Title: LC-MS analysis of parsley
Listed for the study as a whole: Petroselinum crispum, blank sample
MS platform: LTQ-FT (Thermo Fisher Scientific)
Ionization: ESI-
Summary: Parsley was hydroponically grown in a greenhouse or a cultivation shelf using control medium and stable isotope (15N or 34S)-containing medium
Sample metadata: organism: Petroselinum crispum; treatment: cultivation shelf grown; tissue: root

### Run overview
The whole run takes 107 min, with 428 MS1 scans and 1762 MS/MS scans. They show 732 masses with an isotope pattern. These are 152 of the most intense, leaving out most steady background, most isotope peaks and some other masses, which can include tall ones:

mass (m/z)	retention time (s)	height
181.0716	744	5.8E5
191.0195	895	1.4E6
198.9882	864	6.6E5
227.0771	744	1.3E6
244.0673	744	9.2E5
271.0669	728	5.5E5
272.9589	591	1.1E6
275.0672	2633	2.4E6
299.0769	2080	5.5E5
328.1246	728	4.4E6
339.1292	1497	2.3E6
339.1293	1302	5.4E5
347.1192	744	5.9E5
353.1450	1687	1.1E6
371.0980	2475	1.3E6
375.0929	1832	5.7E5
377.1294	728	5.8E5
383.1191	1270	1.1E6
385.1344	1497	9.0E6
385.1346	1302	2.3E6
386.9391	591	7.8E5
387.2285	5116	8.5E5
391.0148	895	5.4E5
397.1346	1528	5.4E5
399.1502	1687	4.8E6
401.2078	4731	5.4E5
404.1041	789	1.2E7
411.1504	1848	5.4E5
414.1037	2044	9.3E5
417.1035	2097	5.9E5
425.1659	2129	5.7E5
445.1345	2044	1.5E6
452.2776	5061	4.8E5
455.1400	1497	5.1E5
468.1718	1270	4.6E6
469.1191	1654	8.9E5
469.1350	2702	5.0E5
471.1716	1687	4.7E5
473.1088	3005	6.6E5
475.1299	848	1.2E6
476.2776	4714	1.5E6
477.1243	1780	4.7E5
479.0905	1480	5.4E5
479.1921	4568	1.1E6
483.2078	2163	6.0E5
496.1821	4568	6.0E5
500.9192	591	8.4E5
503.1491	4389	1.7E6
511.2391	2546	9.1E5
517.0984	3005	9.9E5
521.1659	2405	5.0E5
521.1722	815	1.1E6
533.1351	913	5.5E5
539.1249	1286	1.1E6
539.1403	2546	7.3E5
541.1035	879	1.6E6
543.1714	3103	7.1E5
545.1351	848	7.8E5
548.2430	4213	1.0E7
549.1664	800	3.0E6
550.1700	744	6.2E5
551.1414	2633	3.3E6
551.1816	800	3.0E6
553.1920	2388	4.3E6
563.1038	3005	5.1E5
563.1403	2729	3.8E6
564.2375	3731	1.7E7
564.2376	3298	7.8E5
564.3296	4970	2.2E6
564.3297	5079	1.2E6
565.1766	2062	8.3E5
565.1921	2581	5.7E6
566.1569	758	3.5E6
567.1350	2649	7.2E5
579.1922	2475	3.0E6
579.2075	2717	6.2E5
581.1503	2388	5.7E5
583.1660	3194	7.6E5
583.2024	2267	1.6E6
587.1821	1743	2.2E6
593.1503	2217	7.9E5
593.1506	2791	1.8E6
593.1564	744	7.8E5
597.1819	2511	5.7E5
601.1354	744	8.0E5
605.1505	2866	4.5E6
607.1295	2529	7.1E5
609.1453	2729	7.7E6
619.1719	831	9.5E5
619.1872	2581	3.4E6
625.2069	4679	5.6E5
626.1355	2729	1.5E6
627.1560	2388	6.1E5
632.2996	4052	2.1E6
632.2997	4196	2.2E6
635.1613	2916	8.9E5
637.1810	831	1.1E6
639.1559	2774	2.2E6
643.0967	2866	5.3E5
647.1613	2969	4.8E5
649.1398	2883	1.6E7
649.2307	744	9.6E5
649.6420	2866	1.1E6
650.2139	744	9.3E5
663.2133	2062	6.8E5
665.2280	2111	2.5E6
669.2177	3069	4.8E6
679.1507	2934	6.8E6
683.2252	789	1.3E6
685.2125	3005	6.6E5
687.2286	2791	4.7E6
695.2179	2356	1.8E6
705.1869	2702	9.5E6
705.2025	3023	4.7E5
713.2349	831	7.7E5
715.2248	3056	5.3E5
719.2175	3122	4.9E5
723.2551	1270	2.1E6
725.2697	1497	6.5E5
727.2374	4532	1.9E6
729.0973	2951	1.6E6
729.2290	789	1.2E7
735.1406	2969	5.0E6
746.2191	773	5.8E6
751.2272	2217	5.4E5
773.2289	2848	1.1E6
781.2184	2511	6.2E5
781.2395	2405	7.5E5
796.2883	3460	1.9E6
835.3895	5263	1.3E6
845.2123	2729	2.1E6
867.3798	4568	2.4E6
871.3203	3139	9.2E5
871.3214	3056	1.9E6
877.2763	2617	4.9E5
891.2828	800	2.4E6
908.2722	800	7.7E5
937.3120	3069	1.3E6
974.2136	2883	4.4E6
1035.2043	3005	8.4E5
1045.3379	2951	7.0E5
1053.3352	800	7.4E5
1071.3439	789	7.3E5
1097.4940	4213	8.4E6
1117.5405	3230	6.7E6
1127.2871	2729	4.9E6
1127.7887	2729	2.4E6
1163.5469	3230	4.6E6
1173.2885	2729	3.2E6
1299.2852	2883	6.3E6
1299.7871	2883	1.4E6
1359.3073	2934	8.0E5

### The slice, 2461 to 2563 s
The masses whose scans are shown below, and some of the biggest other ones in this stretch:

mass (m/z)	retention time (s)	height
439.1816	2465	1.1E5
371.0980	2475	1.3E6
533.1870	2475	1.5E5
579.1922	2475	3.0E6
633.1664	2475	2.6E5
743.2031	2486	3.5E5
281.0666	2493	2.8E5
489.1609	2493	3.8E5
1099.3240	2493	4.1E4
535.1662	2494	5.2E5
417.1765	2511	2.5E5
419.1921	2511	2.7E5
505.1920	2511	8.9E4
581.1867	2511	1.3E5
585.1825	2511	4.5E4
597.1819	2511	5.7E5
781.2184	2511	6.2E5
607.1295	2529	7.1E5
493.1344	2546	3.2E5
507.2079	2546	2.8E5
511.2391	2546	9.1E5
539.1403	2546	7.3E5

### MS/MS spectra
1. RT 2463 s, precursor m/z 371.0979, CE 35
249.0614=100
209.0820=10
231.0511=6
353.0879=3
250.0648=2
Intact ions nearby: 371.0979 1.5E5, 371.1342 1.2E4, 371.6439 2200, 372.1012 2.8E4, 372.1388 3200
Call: Composition C16H19O10-; not identified further. (p = 0.99).
Annotated peaks: m/z 249.0614 C9H13O8- loss of C7H6O2; m/z 231.0511 C9H11O7- loss of C7H8O3; m/z 209.0820 C11H13O4- loss of C5H6O6

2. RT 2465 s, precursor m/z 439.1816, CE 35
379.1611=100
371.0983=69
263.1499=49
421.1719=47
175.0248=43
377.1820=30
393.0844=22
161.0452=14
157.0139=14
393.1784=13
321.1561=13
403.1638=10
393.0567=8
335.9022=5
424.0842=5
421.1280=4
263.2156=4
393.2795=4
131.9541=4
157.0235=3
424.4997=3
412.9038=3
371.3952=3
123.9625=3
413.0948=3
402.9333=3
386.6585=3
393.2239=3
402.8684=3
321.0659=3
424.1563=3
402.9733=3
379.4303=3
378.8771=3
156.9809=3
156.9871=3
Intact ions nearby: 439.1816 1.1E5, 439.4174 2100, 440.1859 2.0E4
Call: Composition C18H31O12-; not identified further. (p = 1.00).
Annotated peaks: m/z 421.1719 C18H29O11- loss of H2O; m/z 393.1784 C17H29O10- loss of CH2O2; m/z 379.1611 C16H27O10- loss of C2H4O2; m/z 377.1820 C17H29O9- loss of CH2O3; m/z 321.1561 C14H25O8- loss of C4H6O4; m/z 263.1499 C12H23O6- loss of C6H8O6; m/z 175.0248 C6H7O6-; m/z 161.0452 C6H9O5-; m/z 157.0139 C6H5O5-

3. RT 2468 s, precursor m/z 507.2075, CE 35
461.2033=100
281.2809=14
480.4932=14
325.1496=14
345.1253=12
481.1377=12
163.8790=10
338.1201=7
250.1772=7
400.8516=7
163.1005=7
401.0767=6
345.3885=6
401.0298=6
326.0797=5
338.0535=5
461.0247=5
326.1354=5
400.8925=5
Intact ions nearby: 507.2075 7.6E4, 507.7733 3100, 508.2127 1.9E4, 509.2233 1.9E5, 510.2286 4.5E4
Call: Ion formula probably C22H35O13-. A better scan would help confirm this. (p = 0.82).
Annotated peaks: m/z 461.2033 C21H33O11- loss of CH2O2; m/z 325.1496 C13H25O9- loss of C9H10O4

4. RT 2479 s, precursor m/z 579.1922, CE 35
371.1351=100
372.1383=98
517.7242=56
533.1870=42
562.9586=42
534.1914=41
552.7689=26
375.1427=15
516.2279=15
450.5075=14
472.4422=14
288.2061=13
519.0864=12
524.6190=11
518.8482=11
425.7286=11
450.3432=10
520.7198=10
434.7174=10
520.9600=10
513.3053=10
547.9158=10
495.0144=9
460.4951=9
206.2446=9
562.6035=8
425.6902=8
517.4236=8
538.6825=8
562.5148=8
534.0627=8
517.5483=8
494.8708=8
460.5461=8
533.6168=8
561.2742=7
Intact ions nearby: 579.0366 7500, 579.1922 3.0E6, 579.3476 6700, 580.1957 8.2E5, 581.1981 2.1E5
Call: Ion formula probably C24H35O16-. Much of the strong signal is not assigned to this ion.

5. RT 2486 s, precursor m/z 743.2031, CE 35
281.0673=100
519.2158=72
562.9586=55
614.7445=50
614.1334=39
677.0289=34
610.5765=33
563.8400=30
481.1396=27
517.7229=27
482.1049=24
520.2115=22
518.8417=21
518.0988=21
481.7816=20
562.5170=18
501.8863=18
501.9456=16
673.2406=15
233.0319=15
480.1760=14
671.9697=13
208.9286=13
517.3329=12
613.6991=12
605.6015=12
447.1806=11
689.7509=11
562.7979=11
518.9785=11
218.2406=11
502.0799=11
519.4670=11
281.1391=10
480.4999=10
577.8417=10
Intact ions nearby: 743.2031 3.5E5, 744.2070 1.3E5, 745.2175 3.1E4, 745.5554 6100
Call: Ion formula probably C32H39O20-. Much of the strong signal is not assigned to this ion.

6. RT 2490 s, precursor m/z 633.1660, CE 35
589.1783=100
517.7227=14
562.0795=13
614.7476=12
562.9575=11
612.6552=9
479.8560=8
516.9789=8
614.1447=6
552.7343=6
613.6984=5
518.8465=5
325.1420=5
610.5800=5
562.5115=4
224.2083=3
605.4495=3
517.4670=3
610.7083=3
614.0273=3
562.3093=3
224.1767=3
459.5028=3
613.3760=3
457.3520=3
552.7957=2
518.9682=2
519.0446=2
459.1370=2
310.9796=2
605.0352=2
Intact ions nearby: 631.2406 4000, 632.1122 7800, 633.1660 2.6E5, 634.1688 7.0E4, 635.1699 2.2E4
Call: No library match. Candidate ion formulas, none certain: C26H33O18- 0.37. Neutral losses: CO2 to 589.1783.

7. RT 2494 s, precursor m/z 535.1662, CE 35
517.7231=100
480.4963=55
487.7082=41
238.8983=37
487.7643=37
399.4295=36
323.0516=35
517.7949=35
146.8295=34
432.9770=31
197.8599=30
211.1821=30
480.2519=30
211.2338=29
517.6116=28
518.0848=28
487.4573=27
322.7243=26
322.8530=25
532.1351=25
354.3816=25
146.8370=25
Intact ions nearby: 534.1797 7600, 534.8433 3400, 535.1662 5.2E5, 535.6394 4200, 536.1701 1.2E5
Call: Ion formula probably C22H31O15-. This ion alone may not settle the call. Much of the strong signal is not assigned to this ion.

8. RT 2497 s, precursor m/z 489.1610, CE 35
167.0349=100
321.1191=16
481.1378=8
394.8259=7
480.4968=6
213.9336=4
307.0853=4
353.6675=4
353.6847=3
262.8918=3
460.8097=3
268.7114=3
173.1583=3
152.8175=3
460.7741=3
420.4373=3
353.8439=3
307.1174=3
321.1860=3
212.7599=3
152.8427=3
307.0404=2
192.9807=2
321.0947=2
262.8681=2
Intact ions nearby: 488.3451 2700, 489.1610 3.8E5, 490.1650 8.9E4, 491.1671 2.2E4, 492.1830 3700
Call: Composition C21H29O13-; not identified further. (p = 0.91).
Annotated peaks: m/z 321.1191 C13H21O9- loss of C8H8O4; m/z 167.0349 C8H7O4-

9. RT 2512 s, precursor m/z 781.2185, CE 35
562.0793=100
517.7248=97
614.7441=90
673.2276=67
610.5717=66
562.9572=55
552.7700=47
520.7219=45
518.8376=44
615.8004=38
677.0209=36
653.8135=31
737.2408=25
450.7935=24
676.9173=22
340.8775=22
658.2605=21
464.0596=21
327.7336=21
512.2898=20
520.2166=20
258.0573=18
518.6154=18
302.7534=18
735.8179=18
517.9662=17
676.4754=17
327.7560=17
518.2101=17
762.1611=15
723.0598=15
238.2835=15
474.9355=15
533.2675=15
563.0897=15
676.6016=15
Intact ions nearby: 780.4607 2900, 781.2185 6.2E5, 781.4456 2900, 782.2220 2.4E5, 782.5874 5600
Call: Ion formula probably C35H41O20-. Much of the strong signal is not assigned to this ion.

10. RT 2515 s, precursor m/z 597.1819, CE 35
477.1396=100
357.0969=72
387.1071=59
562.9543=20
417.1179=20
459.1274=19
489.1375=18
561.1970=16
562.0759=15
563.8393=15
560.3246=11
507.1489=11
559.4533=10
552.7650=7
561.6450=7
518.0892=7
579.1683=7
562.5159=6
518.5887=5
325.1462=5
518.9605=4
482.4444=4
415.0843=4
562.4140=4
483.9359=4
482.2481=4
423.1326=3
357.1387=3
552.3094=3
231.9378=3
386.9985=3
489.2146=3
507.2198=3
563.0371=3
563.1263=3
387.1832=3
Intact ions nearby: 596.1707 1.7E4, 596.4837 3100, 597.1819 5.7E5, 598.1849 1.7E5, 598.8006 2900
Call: Tentatively Phloretin + C-Hex, C-Hex, O=C(CCc1ccc(O)cc1)c1c(O)c(C2OC(CO)C(O)C(O)C2O)c(O)c(C2OC(CO)C(O)C(O)C2O)c1O or a related isomer (C27H34O15, [M-H]-). (p = 0.57). Class: Linear 1,3-diarylpropanoids.
Annotated peaks: m/z 507.1489 C24H27O12- loss of C3H6O3; m/z 477.1396 C23H25O11- loss of C4H8O4; m/z 417.1179 C21H21O9- loss of C6H12O6; m/z 387.1071 C20H19O8-; m/z 357.0969 C19H17O7-
Structure candidates for C27H34O15 [M-H]-, most likely first: Phloretin + C-Hex, C-Hex, O=C(CCc1ccc(O)cc1)c1c(O)c(C2OC(CO)C(O)C(O)C2O)c(O)c(C2OC(CO)C(O)C(O)C2O)c1O (0.43); not listed (0.57)

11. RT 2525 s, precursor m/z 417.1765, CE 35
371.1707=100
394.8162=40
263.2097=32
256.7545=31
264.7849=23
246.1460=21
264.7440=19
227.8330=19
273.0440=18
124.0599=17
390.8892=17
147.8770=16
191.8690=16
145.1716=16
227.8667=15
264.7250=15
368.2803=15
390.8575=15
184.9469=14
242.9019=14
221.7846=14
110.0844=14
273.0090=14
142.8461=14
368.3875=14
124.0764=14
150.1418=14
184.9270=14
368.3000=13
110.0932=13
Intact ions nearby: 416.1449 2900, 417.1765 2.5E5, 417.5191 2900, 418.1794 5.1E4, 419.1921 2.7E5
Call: Ion formula probably C19H29O10-. Much of the strong signal is not assigned to this ion.

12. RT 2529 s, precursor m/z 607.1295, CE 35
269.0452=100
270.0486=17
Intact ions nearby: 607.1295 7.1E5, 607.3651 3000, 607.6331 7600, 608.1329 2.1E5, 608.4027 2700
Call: Ion formula probably C27H27O16-. (p = 0.84).
Annotated peaks: m/z 269.0452 C15H9O5-

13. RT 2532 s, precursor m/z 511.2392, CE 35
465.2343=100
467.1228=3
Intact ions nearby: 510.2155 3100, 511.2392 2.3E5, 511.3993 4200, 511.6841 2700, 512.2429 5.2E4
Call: Composition C22H39O13-; not identified further. (p = 0.98).
Annotated peaks: m/z 465.2343 C21H37O11- loss of CH2O2

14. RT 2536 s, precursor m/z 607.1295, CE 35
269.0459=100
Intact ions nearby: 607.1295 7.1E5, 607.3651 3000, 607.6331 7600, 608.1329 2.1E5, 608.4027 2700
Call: Composition C27H27O16-; not identified further. (p = 0.93).
Annotated peaks: m/z 269.0459 C15H9O5-
Structure candidates for C27H28O16 [M-H]-, most likely first: Apigenin 7-glucuronosyl-glucoside, O=C(O)C1OC(OCC2OC(Oc3cc(O)c4c(=O)cc(-c5ccc(O)cc5)oc4c3)C(O)C(O)C2O)C(O)C(O)C1O (0.17); O=C(OC1OC(CO)C(O)C(O)C1O)C1OC(Oc2cc(O)c3c(=O)cc(-c4ccc(O)cc4)oc3c2)C(O)C(O)C1O (0.04); not listed (0.79)

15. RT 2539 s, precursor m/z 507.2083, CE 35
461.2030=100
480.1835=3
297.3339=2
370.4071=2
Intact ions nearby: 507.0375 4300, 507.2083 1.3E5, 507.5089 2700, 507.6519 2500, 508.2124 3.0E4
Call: Composition C22H35O13-; not identified further. (p = 0.92).
Annotated peaks: m/z 461.2030 C21H33O11- loss of CH2O2

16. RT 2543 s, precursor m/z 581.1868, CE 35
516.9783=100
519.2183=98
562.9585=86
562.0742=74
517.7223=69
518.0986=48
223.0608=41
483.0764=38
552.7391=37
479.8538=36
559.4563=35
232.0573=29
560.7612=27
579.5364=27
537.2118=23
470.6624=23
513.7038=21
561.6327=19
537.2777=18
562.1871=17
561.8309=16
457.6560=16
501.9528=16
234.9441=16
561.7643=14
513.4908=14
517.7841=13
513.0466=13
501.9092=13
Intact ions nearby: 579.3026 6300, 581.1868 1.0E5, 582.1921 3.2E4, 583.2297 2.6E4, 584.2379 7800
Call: Ion formula probably C27H33O14-. Much of the strong signal is not assigned to this ion.

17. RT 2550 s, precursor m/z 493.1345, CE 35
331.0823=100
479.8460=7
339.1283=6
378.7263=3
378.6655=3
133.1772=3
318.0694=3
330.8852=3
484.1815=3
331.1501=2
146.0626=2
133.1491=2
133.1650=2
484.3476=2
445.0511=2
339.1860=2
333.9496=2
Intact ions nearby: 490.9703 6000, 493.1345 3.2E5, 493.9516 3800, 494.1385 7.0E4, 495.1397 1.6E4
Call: Ion formula probably C23H25O12-. (p = 0.68).
Annotated peaks: m/z 331.0823 C17H15O7- loss of C6H10O5
Structure candidates for C23H26O12 [M-H]-, most likely first: Peruvianoside II, COc1cc(C2CC(=O)c3c(cc(O)cc3OC3OC(CO)C(O)C(O)C3O)O2)cc(OC)c1O (0.11); not listed (0.89)

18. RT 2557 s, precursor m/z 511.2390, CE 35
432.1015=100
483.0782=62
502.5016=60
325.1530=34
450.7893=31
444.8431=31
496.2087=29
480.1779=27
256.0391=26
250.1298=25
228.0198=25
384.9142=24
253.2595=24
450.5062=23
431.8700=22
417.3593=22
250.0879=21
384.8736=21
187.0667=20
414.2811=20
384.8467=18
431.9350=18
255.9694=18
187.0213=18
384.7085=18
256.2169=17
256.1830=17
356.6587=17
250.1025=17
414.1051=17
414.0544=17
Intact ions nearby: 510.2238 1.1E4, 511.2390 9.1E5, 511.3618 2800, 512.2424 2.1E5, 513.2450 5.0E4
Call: Ion formula probably C22H39O13-. A better scan would help confirm this. Much of the strong signal is not assigned to this ion.

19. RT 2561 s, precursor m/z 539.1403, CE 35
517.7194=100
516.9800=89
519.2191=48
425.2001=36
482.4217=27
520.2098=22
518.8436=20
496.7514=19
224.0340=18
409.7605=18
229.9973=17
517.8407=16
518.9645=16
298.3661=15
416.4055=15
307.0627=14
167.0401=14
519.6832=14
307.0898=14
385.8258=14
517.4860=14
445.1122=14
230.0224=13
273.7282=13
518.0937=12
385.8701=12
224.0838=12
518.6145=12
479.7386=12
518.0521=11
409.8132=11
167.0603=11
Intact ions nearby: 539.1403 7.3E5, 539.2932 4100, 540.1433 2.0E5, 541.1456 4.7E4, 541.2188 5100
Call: Ion formula probably C24H27O14-. Much of the strong signal is not assigned to this ion.

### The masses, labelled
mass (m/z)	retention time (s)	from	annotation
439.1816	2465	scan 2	C18H31O12-
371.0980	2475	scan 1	C16H19O10-
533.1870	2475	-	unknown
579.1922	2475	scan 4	tentatively C24H35O16- (the spectrum may be mixed)
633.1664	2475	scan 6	unknown
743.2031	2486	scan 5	tentatively C32H39O20- (the spectrum may be mixed)
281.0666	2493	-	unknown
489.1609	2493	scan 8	C21H29O13-
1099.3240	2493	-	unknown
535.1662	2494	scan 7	tentatively C22H31O15- (the spectrum may be mixed)
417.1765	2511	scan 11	tentatively C19H29O10- (the spectrum may be mixed)
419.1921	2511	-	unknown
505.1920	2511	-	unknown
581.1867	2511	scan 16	tentatively C27H33O14- (the spectrum may be mixed)
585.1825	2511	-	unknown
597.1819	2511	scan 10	tentatively Phloretin + C-Hex, C-Hex or an isomer, C27H34O15 [M-H]-
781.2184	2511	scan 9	tentatively C35H41O20- (the spectrum may be mixed)
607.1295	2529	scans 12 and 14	tentatively C27H27O16-
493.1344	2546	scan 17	tentatively C23H25O12-
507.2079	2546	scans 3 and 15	tentatively C22H35O13-
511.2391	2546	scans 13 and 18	C22H39O13-
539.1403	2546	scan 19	tentatively C24H27O14- (the spectrum may be mixed)